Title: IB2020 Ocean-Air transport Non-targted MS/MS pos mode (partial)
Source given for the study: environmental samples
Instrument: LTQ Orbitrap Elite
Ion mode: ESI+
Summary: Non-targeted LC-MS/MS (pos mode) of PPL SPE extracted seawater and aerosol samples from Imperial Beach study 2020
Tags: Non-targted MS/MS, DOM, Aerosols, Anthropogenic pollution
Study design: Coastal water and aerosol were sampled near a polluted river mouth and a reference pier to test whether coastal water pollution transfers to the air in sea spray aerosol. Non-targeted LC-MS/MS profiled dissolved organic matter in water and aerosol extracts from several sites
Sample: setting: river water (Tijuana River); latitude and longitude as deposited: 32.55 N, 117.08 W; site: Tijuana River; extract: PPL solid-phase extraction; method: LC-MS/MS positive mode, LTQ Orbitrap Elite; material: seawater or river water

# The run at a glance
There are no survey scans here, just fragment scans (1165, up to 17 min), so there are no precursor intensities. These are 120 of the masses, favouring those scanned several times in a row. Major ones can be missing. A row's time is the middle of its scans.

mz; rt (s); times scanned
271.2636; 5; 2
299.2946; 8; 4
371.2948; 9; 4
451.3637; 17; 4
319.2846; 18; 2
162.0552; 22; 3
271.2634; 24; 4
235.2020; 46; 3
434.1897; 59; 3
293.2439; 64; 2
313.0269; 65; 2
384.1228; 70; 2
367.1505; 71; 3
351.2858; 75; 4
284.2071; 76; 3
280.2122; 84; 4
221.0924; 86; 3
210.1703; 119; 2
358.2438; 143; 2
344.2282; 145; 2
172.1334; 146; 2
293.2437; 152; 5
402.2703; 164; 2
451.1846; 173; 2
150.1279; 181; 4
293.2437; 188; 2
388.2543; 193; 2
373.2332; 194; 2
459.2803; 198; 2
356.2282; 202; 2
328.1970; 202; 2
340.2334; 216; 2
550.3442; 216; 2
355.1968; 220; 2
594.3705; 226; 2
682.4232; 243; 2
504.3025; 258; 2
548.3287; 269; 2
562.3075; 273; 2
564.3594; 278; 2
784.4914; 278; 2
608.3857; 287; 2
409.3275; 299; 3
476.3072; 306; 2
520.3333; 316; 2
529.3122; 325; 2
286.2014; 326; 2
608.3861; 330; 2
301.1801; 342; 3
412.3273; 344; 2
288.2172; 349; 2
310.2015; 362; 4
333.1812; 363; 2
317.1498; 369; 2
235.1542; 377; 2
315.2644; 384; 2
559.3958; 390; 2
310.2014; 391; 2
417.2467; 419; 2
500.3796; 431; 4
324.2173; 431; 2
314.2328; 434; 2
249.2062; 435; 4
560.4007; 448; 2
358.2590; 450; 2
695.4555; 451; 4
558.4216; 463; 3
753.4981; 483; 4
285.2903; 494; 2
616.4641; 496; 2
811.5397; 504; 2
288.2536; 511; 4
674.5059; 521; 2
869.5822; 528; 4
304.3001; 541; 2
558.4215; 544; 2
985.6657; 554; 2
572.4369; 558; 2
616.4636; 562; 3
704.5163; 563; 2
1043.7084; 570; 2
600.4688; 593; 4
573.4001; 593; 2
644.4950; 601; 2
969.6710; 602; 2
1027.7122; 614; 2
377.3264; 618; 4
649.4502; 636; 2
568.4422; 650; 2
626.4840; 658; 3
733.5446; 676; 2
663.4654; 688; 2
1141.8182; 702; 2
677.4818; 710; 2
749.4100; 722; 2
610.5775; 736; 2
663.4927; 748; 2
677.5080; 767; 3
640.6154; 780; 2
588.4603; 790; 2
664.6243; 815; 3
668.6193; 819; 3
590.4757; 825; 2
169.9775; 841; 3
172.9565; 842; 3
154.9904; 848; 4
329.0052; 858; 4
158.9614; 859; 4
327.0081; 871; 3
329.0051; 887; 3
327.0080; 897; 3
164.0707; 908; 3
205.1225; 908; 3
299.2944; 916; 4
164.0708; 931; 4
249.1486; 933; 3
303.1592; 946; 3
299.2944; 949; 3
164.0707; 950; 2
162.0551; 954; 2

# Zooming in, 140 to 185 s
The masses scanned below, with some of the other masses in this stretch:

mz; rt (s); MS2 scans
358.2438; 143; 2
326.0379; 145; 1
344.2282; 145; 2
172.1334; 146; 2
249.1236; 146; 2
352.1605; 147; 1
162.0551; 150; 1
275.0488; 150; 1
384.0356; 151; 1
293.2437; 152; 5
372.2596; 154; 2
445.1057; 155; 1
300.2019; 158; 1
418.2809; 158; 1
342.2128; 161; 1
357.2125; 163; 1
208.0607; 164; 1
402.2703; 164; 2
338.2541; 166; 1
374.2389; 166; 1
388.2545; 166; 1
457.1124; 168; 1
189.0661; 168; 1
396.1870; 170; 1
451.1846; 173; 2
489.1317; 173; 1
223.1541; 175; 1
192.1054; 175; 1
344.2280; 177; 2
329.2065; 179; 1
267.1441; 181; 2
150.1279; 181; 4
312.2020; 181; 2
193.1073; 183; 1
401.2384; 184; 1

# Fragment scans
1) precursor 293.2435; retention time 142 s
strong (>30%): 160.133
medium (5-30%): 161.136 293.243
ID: Tentatively Edetol, CC(O)CN(CCN(CC(C)O)CC(C)O)CC(C)O (C14H32N2O4, [M+H]+).
Peak formulas, by exact mass: 160.133 C8H18NO2+ | 293.243 C14H33N2O4+ (precursor)
Candidates for C14H32N2O4 [M+H]+, with the chance of each: Edetol, CC(O)CN(CCN(CC(C)O)CC(C)O)CC(C)O (0.53) | something else (0.47)

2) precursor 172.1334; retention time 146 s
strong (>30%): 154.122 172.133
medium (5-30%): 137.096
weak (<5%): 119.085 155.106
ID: [M+H]+, C9H17NO2, NCC1(CC(=O)O)CCCCC1, gabapentin [level 2]. Class: Carboxylic acids and derivatives.
Peak formulas, by exact mass: 119.085 C9H11+ | 137.096 C9H13O+ | 154.122 C9H16NO+ | 155.106 C9H15O2+ | 172.133 C9H18NO2+ (precursor)

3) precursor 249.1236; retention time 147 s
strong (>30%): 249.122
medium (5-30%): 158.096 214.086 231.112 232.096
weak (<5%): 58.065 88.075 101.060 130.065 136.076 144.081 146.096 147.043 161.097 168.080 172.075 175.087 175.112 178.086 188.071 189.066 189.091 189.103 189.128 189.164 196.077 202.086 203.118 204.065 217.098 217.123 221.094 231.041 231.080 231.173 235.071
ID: C13H17N2O3+; most likely C13H16N2O3 as [M+H]+. No structure assigned.
Peak formulas, by exact mass: 144.081 C10H10N+ | 146.096 C10H12N+ | 147.043 C9H7O2+ | 158.096 C11H12N+ | 172.075 C11H10NO+ | 178.086 C10H12NO2+ | 203.118 C12H15N2O+ | 204.065 C11H10NO3+ | 214.086 C13H12NO2+ | 231.112 C13H15N2O2+ | 232.096 C13H14NO3+ | 249.122 C13H17N2O3+ (precursor)
Candidates for C13H16N2O3 [M+H]+, with the chance of each: 2-amino-3-[2-(2-hydroxyethyl)-1H-indol-3-yl]propanoic acid, NC(Cc1c(CCO)[nH]c2ccccc12)C(=O)O (0.19) | NC(CC12OCCC1Nc1ccccc12)C(=O)O (0.03) | NC(CC12CCOC1Nc1ccccc12)C(=O)O (0.03) | something else (0.75)

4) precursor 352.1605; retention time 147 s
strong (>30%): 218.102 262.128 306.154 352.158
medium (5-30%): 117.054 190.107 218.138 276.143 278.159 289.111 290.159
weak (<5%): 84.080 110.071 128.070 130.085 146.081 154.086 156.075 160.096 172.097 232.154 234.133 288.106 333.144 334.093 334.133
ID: Composition C14H26NO9+; not identified further. Class: Carboxylic acids and derivatives.
Peak formulas, by exact mass: 117.054 C5H9O3+ | 128.070 C6H10NO2+ | 190.107 C8H16NO4+ | 218.102 C9H16NO5+ | 218.138 C10H20NO4+ | 234.133 C10H20NO5+ | 262.128 C11H20NO6+ | 276.143 C12H22NO6+ | 278.159 C12H24NO6+ | 290.159 C13H24NO6+ | 306.154 C13H24NO7+ | 352.158 C14H26NO9+ (precursor)

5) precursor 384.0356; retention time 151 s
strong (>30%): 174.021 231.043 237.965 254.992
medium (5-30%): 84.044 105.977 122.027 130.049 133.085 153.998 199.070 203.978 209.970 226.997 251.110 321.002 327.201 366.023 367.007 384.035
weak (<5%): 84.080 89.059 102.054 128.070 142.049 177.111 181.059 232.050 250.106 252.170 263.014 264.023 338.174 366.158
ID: Best ion formula, uncertain: C11H18N3O6S3+.
Peak formulas, by exact mass: 84.044 C4H6NO+ | 89.059 C4H9O2+ | 122.027 C3H8NO2S+ | 130.049 C5H8NO3+ | 133.085 C6H13O3+ | 153.998 C3H8NO2S2+ | 174.021 C6H8NO3S+ | 181.059 C8H9N2O3+ | 199.070 C8H11N2O4+ | 203.978 C6H6NO3S2+ | 226.997 C5H11N2O2S3+ | 231.043 C8H11N2O4S+ | 237.965 C6H8NO3S3+ | 254.992 C6H11N2O3S3+ | 321.002 C10H13N2O4S3+ | 366.023 C11H16N3O5S3+ | 367.007 C11H15N2O6S3+ | 384.035 C11H18N3O6S3+ (precursor)
Candidates for C11H19N3O7S3 [M+H-H2O]+, with the chance of each: NC(CCC(=O)NC(CSSSCC(N)C(=O)O)C(=O)O)C(=O)O (in silico) (0.09) | NC(CSSSCC(N)C(=O)NC(CCC(=O)O)C(=O)O)C(=O)O (in silico) (0.08) | something else (0.83)

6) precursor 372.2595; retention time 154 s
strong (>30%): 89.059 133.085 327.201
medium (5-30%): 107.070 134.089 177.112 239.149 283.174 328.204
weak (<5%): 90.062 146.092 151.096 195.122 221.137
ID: C16H38NO8+; most likely C16H34O8 as [M+NH4]+. No structure assigned. Class: Organooxygen compounds.
Peak formulas, by exact mass: 89.059 C4H9O2+ | 107.070 C4H11O3+ | 133.085 C6H13O3+ | 177.112 C8H17O4+ | 239.149 C10H23O6+ | 283.174 C12H27O7+ | 327.201 C14H31O8+

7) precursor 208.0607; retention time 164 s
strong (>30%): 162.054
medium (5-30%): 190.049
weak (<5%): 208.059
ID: C10H10NO4+; most likely C10H9NO4 as [M+H]+. No structure assigned.
Peak formulas, by exact mass: 162.054 C9H8NO2+ | 190.049 C10H8NO3+ | 208.059 C10H10NO4+ (precursor)
Candidates for C10H9NO4 [M+H]+, with the chance of each: 6,8-dihydroxy-3,4-dihydroisoquinoline-3-carboxylic acid, O=C(O)C1Cc2cc(O)cc(O)c2C=N1 (0.15) | JS-1, O=C(O)C1Cc2cc(O)c(O)cc2C=N1 (0.07) | 2-(1,4-dihydroxyindol-3-yl)acetic acid, O=C(O)Cc1cn(O)c2cccc(O)c12 (0.04) | something else (0.74)

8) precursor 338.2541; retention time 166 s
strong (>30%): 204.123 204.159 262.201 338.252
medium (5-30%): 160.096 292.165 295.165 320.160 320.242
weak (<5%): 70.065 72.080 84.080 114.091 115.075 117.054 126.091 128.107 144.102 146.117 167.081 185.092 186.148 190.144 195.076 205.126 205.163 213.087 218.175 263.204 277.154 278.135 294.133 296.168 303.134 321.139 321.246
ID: C16H36NO6+; most likely C16H35NO6 as [M+H]+. No structure assigned.
Peak formulas, by exact mass: 70.065 C4H8N+ | 117.054 C5H9O3+ | 128.107 C7H14NO+ | 160.096 C7H14NO3+ | 204.159 C10H22NO3+ | 262.201 C13H28NO4+ | 320.242 C16H34NO5+ | 338.252 C16H36NO6+ (precursor)

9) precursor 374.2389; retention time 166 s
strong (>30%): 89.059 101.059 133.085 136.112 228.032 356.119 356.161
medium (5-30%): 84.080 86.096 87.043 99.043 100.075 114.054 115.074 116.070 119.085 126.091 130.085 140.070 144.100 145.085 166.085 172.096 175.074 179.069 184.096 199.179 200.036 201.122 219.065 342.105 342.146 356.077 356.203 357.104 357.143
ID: Composition C15H36NO9+; not identified further. This scan alone may not settle the call.
Peak formulas, by exact mass: 87.043 C4H7O2+ | 89.059 C4H9O2+ | 99.043 C5H7O2+ | 101.059 C5H9O2+ | 115.074 C6H11O2+ | 119.085 C9H11+ | 133.085 C6H13O3+ | 145.085 C7H13O3+ | 166.085 C9H12NO2+ | 172.096 C8H14NO3+ | 175.074 C11H11O2+ | 179.069 C10H11O3+ | 184.096 C9H14NO3+

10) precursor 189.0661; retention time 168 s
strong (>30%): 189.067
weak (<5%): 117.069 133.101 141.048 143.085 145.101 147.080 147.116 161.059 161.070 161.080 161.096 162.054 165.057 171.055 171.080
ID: Neutral losses: H2O to 171.055, HCN to 162.054, CO to 161.070. Low-mass fragments fit 117.069 C9H9+.

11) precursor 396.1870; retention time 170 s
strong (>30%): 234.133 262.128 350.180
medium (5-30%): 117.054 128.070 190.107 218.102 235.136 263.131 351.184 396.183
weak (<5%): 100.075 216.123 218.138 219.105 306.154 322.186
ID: Composition C16H30NO10+; not identified further. Class: Carboxylic acids and derivatives.
Peak formulas, by exact mass: 117.054 C5H9O3+ | 128.070 C6H10NO2+ | 190.107 C8H16NO4+ | 218.102 C9H16NO5+ | 234.133 C10H20NO5+ | 262.128 C11H20NO6+ | 306.154 C13H24NO7+ | 350.180 C15H28NO8+ | 396.183 C16H30NO10+ (precursor)

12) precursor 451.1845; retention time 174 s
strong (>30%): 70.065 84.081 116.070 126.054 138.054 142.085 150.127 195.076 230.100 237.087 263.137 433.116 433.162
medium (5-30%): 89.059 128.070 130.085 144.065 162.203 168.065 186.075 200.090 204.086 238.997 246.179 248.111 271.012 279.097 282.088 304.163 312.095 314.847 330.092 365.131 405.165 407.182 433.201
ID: Low-mass fragments fit 168.065 C8H10NO3+, 150.127 C10H16N+, 144.065 C6H10NO3+, 142.085 C7H12NO2+, 138.054 C7H8NO2+, 126.054 C6H8NO2+, 116.070 C5H10NO2+, 89.059 C4H9O2+, 84.081 C5H10N+, 70.065 C4H8N+. Possible markers: 89.059 (polyethylene glycol unit), 84.081 (lysine or pipecolate immonium), 70.065 (proline immonium).

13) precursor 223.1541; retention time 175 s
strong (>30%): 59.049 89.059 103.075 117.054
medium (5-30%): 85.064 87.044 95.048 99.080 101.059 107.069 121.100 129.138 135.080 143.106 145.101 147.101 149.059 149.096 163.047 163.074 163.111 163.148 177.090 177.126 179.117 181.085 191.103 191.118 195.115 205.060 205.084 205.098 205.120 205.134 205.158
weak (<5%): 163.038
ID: Candidate ion formulas, none certain: C10H23O5+ 0.64. If right, neutral C10H22O5, [M+H]+. Assuming C10H23O5+: assigned ions: 147.101 C7H15O3+, 143.106 C8H15O2+, 135.080 C9H11O+, 121.100 C9H13+, 117.054 C5H9O3+, 107.069 C4H11O3+, 103.075 C5H11O2+, 101.059 C5H9O2+, 99.080 C6H11O+, 95.048 C6H7O+, 89.059 C4H9O2+, 87.044 C4H7O2+, 85.064 C5H9O+, 59.049 C3H7O+.

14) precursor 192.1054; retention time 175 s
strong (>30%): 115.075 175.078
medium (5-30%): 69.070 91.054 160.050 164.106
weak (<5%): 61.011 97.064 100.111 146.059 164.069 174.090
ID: Composition C8H18NO2S+; not identified further.
Peak formulas, by exact mass: 69.070 C5H9+ | 91.054 C7H7+ | 97.064 C6H9O+ | 100.111 C6H14N+ | 115.075 C6H11O2+ | 175.078 C8H15O2S+

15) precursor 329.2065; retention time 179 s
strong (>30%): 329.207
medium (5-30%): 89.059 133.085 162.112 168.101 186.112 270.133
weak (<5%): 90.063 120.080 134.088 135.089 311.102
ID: Best ion formula, uncertain: C16H29N2O5+.
Peak formulas, by exact mass: 89.059 C4H9O2+ | 120.080 C8H10N+ | 133.085 C6H13O3+ | 162.112 C7H16NO3+ | 168.101 C9H14NO2+ | 186.112 C9H16NO3+ | 270.133 C13H20NO5+ | 329.207 C16H29N2O5+ (precursor)
Candidates for C16H28N2O5 [M+H]+, with the chance of each: C[N+](C)(C)CC(CC(=O)[O-])OC(=O)CCC(=O)N1CCCCC1 (in silico) (0.14) | something else (0.86)

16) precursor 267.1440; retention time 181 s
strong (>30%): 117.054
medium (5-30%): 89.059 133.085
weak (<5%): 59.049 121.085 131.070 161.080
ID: Composition C11H23O7+; not identified further. Class: Carboxylic acids and derivatives.
Peak formulas, by exact mass: 59.049 C3H7O+ | 89.059 C4H9O2+ | 117.054 C5H9O3+ | 133.085 C6H13O3+

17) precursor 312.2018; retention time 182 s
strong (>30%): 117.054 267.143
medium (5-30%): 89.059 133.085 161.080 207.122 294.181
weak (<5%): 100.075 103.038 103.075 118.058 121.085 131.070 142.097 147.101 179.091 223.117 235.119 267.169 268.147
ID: C13H30NO7+; most likely C13H26O7 as [M+NH4]+. No structure assigned.
Peak formulas, by exact mass: 89.059 C4H9O2+ | 117.054 C5H9O3+ | 133.085 C6H13O3+ | 161.080 C7H13O4+ | 207.122 C9H19O5+ | 267.143 C11H23O7+
Candidates for C13H26O7 [M+NH4]+, with the chance of each: CCOCCOCCOCCOCCOCC(=O)OC (0.08) | CCOC(=O)CCOCCOCCOCCOCCO (0.07) | something else (0.85)

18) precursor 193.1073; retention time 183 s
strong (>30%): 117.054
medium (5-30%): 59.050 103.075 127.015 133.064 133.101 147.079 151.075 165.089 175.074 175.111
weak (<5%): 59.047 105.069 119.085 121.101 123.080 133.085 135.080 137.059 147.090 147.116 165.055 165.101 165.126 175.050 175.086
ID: C8H17O5+; most likely C8H16O5 as [M+H]+. No structure assigned.
Peak formulas, by exact mass: 59.050 C3H7O+ | 103.075 C5H11O2+ | 117.054 C5H9O3+
Candidates for C8H16O5 [M+H]+, with the chance of each: 2-(2-methoxyethoxy)ethyl 2-methoxyacetate, COCCOCCOC(=O)COC (0.08) | 2-(2-methoxyethoxy)ethyl 2-hydroxypropanoate, COCCOCCOC(=O)C(C)O (0.04) | something else (0.88)

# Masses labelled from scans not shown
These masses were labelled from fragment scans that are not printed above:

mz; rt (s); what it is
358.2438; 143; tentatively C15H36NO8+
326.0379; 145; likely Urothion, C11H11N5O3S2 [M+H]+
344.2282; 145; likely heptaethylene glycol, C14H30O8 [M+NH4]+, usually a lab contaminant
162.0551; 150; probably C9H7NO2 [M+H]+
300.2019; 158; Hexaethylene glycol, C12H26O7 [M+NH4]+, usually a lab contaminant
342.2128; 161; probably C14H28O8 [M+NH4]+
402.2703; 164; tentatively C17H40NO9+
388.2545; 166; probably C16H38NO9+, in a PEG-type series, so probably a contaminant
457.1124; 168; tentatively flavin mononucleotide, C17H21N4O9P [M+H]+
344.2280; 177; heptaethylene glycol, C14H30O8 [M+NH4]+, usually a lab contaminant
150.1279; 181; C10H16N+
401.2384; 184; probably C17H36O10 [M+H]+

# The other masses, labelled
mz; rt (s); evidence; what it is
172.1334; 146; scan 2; putatively gabapentin, C9H17NO2 [M+H]+
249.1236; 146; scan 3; probably C13H16N2O3 [M+H]+
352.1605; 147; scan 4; C14H26NO9+
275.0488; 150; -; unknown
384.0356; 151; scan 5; tentatively C11H18N3O6S3+
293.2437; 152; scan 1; tentatively Edetol, C14H32N2O4 [M+H]+, usually a lab contaminant
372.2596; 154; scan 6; probably C16H34O8 [M+NH4]+
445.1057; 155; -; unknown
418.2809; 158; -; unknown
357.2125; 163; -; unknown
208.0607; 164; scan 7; probably C10H9NO4 [M+H]+
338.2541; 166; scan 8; probably C16H35NO6 [M+H]+
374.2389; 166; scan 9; probably C15H36NO9+
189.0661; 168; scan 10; unknown
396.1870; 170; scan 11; C16H30NO10+
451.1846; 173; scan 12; unknown
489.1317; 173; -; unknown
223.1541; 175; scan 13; unknown
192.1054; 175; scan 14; C8H18NO2S+
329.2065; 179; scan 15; tentatively C16H29N2O5+
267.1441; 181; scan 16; C11H23O7+, in a PEG-type series, so probably a contaminant
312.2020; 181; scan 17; probably C13H26O7 [M+NH4]+
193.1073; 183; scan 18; probably C8H16O5 [M+H]+